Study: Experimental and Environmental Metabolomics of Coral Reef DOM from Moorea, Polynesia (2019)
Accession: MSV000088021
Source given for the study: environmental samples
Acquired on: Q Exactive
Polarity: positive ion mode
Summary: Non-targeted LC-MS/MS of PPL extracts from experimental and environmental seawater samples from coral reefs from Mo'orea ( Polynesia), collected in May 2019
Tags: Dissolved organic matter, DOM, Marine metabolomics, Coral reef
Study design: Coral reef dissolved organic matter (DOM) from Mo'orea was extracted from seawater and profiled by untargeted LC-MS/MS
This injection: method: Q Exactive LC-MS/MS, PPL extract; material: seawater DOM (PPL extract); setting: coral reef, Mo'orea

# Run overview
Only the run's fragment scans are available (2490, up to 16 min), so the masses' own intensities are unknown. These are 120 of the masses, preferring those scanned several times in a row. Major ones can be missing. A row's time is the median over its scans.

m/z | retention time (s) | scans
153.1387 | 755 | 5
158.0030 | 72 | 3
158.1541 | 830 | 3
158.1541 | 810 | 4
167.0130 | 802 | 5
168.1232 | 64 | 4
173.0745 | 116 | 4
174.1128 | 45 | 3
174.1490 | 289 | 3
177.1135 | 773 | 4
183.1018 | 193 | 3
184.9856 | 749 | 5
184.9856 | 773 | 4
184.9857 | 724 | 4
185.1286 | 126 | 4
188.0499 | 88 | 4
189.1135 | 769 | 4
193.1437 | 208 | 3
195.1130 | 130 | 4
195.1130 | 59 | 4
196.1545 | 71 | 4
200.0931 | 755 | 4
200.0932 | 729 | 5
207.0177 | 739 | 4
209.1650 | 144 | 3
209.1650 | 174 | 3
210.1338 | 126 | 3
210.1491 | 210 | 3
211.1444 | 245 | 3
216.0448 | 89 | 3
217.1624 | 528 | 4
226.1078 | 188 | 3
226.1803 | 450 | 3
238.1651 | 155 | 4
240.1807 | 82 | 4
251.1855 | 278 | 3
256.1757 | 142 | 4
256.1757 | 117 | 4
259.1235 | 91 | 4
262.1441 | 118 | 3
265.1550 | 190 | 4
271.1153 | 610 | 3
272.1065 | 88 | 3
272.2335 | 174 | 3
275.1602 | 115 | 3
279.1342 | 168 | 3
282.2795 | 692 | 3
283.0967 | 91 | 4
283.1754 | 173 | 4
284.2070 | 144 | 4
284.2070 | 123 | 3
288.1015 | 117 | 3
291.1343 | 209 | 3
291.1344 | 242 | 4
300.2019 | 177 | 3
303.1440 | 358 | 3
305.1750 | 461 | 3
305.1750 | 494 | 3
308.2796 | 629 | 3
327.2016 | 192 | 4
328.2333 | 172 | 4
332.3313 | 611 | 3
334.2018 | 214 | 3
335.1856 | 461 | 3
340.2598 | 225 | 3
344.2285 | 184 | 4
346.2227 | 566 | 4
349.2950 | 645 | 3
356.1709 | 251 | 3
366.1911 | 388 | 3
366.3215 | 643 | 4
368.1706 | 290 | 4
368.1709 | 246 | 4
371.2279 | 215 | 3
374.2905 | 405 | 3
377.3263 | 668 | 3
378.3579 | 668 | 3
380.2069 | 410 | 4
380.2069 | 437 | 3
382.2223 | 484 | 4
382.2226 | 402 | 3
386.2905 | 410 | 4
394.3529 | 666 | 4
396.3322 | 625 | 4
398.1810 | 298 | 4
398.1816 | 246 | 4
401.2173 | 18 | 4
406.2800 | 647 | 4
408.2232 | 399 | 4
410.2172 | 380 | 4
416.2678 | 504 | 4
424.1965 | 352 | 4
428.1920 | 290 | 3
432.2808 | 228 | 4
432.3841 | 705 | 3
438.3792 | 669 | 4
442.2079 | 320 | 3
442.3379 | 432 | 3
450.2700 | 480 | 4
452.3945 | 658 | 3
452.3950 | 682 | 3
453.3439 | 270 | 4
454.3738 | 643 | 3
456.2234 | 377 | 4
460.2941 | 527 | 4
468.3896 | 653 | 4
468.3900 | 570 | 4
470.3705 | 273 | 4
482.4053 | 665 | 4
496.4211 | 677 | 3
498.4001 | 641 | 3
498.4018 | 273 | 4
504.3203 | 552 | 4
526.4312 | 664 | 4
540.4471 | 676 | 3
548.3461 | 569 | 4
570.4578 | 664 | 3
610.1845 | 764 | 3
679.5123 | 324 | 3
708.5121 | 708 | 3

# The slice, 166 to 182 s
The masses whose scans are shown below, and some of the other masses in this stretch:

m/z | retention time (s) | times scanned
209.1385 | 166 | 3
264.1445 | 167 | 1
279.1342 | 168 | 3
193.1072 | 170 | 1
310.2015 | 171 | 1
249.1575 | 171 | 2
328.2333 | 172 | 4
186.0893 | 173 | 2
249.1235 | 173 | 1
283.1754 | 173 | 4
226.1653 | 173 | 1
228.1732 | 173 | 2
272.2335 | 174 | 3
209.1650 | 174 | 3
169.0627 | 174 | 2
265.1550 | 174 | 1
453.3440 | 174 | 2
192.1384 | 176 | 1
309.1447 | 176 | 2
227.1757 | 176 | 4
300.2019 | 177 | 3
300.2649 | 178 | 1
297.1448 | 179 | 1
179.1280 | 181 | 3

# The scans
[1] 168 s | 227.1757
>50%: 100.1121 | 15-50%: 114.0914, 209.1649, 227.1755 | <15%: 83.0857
The ion is C12H23N2O2+. (p = 0.99).
Assigned peaks:
m/z 100.1121 C6H14N+
m/z 114.0914 C6H12NO+
m/z 209.1649 C12H21N2O+ loss of H2O
m/z 227.1755 C12H23N2O2+ (precursor)

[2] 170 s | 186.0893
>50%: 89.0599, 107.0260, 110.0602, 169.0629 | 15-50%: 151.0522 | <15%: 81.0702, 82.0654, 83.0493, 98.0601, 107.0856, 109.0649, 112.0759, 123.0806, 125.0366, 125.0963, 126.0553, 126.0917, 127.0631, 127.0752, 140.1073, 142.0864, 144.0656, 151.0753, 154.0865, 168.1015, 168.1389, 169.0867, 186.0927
Neutral losses: NH3 to 169.0629, H2O + NH3 to 151.0522. By mass alone: 144.0656 C6H10NO3+, 142.0864 C7H12NO2+, 126.0553 C6H8NO2+, 125.0963 C8H13O+, 123.0806 C8H11O+, 112.0759 C6H10NO+, 110.0602 C6H8NO+, 107.0856 C8H11+, 89.0599 C4H9O2+. Commonly read as 89.0599 (polyethylene glycol unit), though other structures fit. Formula: undetermined. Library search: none.

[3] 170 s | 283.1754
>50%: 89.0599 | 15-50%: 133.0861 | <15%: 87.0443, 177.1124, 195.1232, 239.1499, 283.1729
Putatively Hexaethylene glycol (C12H26O7, [M+H]+): OCCOCCOCCOCCOCCOCCO. Compound class: Organic oxygen compounds / Organooxygen compounds.
Assigned peaks:
m/z 87.0443 C4H7O2+
m/z 89.0599 C4H9O2+ (*CCOCCO)
m/z 133.0861 C6H13O3+ (*CCOCCOCCO)
m/z 177.1124 C8H17O4+ (*CCOCCOCCOCCO)
m/z 195.1232 C8H19O5+ (*OCCOCCOCCOCCO)
m/z 239.1499 C10H23O6+ loss of C2H4O
m/z 283.1729 C12H27O7+ (precursor)

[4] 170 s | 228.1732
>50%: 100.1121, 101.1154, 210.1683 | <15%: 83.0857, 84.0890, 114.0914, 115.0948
By mass alone: 100.1121 C6H14N+. Formula: undetermined. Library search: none.

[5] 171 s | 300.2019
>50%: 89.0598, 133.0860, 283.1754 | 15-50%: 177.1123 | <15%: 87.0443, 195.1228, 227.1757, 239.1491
Appears at about the same time as scan 3, and the two masses fit one molecule, C12H26O7, as [M+H]+ there and [M+NH4]+ here. [M+NH4]+ of C12H26O7: Hexaethylene glycol, OCCOCCOCCOCCOCCOCCO. (p = 0.95). Class: Organooxygen compounds.
Chance of each structure for C12H26O7 [M+NH4]+:
Hexaethylene glycol, OCCOCCOCCOCCOCCOCCO: 95%
none of these: 5%
Assigned peaks:
m/z 89.0598 C4H9O2+ (*CCOCCO)
m/z 133.0860 C6H13O3+ (*CCOCCOCCO)
m/z 195.1228 C8H19O5+ (*OCCOCCOCCOCCO)
m/z 239.1491 C10H23O6+ (*OCCOCCOCCOCCOCCO)
m/z 283.1754 C12H27O7+ loss of NH3

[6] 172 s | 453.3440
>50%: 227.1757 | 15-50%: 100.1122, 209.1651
The ion is C24H45N4O4+. (p = 0.91).
Assigned peaks:
m/z 100.1122 C6H14N+
m/z 209.1651 C12H21N2O+
m/z 227.1757 C12H23N2O2+

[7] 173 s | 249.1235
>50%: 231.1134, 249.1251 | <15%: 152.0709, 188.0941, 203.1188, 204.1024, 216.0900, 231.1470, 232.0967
Ion C13H17N2O3+, likely [M+H]+ of C13H16N2O3; structure open. (p = 0.73).
Chance of each structure for C13H16N2O3 [M+H]+:
CC1=C(N2CC2)C(=O)C(CCO)=C(N2CC2)C1=O: 7%
Cc1c(CO)c2c(n1C)C(=O)C=C(N(C)C)C2=O: 7%
none of these: 86%
Assigned peaks:
m/z 152.0709 C8H10NO2+ loss of C5H7NO
m/z 203.1188 C12H15N2O+ loss of CH2O2
m/z 231.1134 C13H15N2O2+ loss of H2O
m/z 249.1251 C13H17N2O3+ (precursor)

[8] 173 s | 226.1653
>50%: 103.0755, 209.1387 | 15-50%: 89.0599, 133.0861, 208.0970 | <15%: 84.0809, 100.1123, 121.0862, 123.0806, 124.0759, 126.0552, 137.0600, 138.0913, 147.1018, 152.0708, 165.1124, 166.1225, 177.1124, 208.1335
Tentatively COCCOCCOCCOCCO (C9H20O5, [M+NH4]+). (p = 0.70).
Chance of each structure for C9H20O5 [M+NH4]+:
COCCOCCOCCOCCO: 70%
none of these: 30%
Assigned peaks:
m/z 89.0599 C4H9O2+
m/z 103.0755 C5H11O2+
m/z 133.0861 C6H13O3+
m/z 147.1018 C7H15O3+
m/z 165.1124 C7H17O4+ loss of C2H7NO
m/z 209.1387 C9H21O5+ loss of NH3

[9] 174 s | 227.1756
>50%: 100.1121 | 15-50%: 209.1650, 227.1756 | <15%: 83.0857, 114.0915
The ion is C12H23N2O2+. (p = 1.00).
Assigned peaks:
m/z 83.0857 C6H11+
m/z 100.1121 C6H14N+
m/z 209.1650 C12H21N2O+ loss of H2O
m/z 227.1756 C12H23N2O2+ (precursor)

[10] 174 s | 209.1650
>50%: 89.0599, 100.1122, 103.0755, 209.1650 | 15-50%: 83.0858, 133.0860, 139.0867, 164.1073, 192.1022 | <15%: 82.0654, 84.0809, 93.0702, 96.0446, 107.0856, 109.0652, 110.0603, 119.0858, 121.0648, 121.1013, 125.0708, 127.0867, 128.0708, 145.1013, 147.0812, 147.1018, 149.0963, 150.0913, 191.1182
Ion formula probably C12H21N2O+.

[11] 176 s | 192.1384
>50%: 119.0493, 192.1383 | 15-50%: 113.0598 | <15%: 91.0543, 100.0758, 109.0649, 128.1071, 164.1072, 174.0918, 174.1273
The ion is C12H18NO+. (p = 1.00). Class: Benzene and substituted derivatives.
Assigned peaks:
m/z 100.0758 C5H10NO+ loss of C7H8
m/z 119.0493 C8H7O+ loss of C4H11N
m/z 164.1072 C10H14NO+ loss of C2H4
m/z 192.1383 C12H18NO+ (precursor)

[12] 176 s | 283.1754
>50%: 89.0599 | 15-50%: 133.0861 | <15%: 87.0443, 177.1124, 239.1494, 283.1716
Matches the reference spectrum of Hexaethylene glycol. Formula C12H26O7, ion [M+H]+, structure OCCOCCOCCOCCOCCOCCO.
Assigned peaks:
m/z 87.0443 C4H7O2+
m/z 89.0599 C4H9O2+ (*CCOCCO)
m/z 133.0861 C6H13O3+ (*CCOCCOCCO)
m/z 177.1124 C8H17O4+ (*CCOCCOCCOCCO)
m/z 239.1494 C10H23O6+ loss of C2H4O

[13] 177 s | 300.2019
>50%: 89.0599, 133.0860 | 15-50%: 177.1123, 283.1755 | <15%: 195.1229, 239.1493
Appears at about the same time as scan 3, and together they fit one molecule, C12H26O7, as [M+H]+ there and [M+NH4]+ here. [M+NH4]+ of C12H26O7: Hexaethylene glycol, OCCOCCOCCOCCOCCOCCO. (p = 0.95).
Chance of each structure for C12H26O7 [M+NH4]+:
Hexaethylene glycol, OCCOCCOCCOCCOCCOCCO: 95%
none of these: 5%
Assigned peaks:
m/z 89.0599 C4H9O2+ (*CCOCCO)
m/z 133.0860 C6H13O3+ (*CCOCCOCCO)
m/z 195.1229 C8H19O5+ (*OCCOCCOCCOCCO)
m/z 283.1755 C12H27O7+ loss of NH3

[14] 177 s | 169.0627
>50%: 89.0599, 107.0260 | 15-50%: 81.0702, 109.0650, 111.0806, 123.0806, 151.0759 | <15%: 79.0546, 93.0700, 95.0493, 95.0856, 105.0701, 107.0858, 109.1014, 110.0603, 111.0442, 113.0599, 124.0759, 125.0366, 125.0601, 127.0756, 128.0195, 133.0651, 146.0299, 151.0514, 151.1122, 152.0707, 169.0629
By mass alone: 125.0601 C7H9O2+, 111.0442 C6H7O2+, 105.0701 C8H9+, 95.0493 C6H7O+, 89.0599 C4H9O2+, 81.0702 C6H9+, 79.0546 C6H7+. Commonly read as 89.0599 (polyethylene glycol unit), though other structures fit. Candidate ion formulas, none certain: C7H14KO2+, score 0.09. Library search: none.

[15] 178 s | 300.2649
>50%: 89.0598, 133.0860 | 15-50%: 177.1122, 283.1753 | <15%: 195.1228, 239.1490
By mass alone: 89.0598 C4H9O2+. Commonly read as 89.0598 (polyethylene glycol unit), though other structures fit. Formula: undetermined. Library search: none.

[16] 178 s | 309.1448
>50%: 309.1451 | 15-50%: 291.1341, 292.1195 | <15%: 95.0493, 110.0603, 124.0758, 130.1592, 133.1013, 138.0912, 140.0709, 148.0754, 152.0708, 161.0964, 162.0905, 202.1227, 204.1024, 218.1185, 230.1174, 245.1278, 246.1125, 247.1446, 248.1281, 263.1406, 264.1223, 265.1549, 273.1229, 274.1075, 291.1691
The ion is C15H21N2O5+. (p = 0.99).
Assigned peaks:
m/z 95.0493 C6H7O+
m/z 110.0603 C6H8NO+
m/z 124.0758 C7H10NO+
m/z 133.1013 C10H13+
m/z 138.0912 C8H12NO+
m/z 140.0709 C7H10NO2+
m/z 148.0754 C9H10NO+
m/z 152.0708 C8H10NO2+
m/z 161.0964 C11H13O+
m/z 202.1227 C13H16NO+
m/z 204.1024 C12H14NO2+
m/z 218.1185 C13H16NO2+ loss of C2H5NO3
m/z 230.1174 C14H16NO2+ loss of CH5NO3
m/z 245.1278 C14H17N2O2+ loss of CH2O2 + H2O
m/z 246.1125 C14H16NO3+ loss of CH5NO2
m/z 247.1446 C14H19N2O2+ loss of CH2O3
m/z 248.1281 C14H18NO3+ loss of CH3NO2
m/z 265.1549 C14H21N2O3+ loss of CO2
m/z 273.1229 C15H17N2O3+ loss of 2 H2O
m/z 274.1075 C15H16NO4+ loss of H2O + NH3
m/z 291.1341 C15H19N2O4+ loss of H2O
m/z 309.1451 C15H21N2O5+ (precursor)

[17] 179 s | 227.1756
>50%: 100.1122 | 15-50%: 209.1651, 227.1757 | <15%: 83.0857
The ion is C12H23N2O2+. (p = 1.00).
Assigned peaks:
m/z 83.0857 C6H11+
m/z 100.1122 C6H14N+
m/z 209.1651 C12H21N2O+ loss of H2O
m/z 227.1757 C12H23N2O2+ (precursor)

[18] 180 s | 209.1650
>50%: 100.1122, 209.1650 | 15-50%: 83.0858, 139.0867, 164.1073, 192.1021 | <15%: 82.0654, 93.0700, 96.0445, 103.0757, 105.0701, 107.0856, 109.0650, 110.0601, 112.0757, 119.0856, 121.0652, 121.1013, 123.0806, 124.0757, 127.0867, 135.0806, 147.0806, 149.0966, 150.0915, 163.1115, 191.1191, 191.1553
The ion is C12H21N2O+. (p = 0.96).
Assigned peaks:
m/z 82.0654 C5H8N+
m/z 83.0858 C6H11+
m/z 93.0700 C7H9+
m/z 96.0445 C5H6NO+
m/z 100.1122 C6H14N+
m/z 105.0701 C8H9+
m/z 107.0856 C8H11+
m/z 109.0650 C7H9O+
m/z 110.0601 C6H8NO+ loss of C6H13N
m/z 112.0757 C6H10NO+ loss of C6H11N
m/z 119.0856 C9H11+ loss of C3H10N2O
m/z 121.0652 C8H9O+ loss of C4H12N2
m/z 121.1013 C9H13+ loss of C3H8N2O
m/z 123.0806 C8H11O+ loss of C4H10N2
m/z 124.0757 C7H10NO+ loss of C5H11N
m/z 127.0867 C6H11N2O+ loss of C6H10
m/z 135.0806 C9H11O+ loss of C3H10N2
m/z 139.0867 C7H11N2O+ loss of C5H10
m/z 149.0966 C10H13O+ loss of C2H8N2
m/z 150.0915 C9H12NO+ loss of C3H9N
m/z 163.1115 C11H15O+ loss of CH6N2
m/z 164.1073 C10H14NO+ loss of C2H7N
m/z 191.1553 C12H19N2+ loss of H2O
m/z 209.1650 C12H21N2O+ (precursor)

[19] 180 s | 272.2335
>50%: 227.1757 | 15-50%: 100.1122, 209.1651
Ion formula probably C14H30N3O2+. This scan alone may not settle the call. (p = 0.73).
Assigned peaks:
m/z 100.1122 C6H14N+
m/z 209.1651 C12H21N2O+
m/z 227.1757 C12H23N2O2+ loss of C2H7N

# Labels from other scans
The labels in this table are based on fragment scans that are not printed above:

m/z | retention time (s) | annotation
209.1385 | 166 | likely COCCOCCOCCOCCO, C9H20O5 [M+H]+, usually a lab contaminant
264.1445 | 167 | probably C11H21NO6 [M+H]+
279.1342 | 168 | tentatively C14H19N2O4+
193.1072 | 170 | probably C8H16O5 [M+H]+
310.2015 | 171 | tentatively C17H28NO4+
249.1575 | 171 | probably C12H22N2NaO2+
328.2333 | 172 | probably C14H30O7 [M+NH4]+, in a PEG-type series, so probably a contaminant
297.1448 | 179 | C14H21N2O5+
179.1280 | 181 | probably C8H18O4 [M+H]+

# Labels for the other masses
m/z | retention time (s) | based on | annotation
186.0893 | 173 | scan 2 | not assigned
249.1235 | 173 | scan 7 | probably C13H16N2O3 [M+H]+
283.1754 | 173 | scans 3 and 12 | putatively Hexaethylene glycol, C12H26O7 [M+H]+, usually a lab contaminant
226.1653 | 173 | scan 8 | tentatively COCCOCCOCCOCCO, C9H20O5 [M+NH4]+, usually a lab contaminant
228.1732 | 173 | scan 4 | not assigned
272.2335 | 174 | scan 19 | tentatively C14H30N3O2+
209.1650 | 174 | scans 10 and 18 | tentatively C12H21N2O+
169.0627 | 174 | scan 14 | not assigned
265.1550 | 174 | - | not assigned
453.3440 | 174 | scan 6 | C24H45N4O4+
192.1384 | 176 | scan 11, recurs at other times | C12H18NO+ (perhaps background, or a peak's tail)
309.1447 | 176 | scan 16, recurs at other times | C15H21N2O5+ (perhaps background, or a peak's tail)
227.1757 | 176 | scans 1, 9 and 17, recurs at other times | C12H23N2O2+ (perhaps background, or a peak's tail)
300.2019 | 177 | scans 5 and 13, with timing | probably [M+NH4]+ of the molecule that gives 283.1754 (putatively Hexaethylene glycol), usually a lab contaminant
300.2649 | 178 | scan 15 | not assigned

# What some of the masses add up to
- At 173 s, 2 masses probably come from one molecule, putatively Hexaethylene glycol (C12H26O7), usually a lab contaminant: 283.1754 [M+H]+ and 300.2019 [M+NH4]+.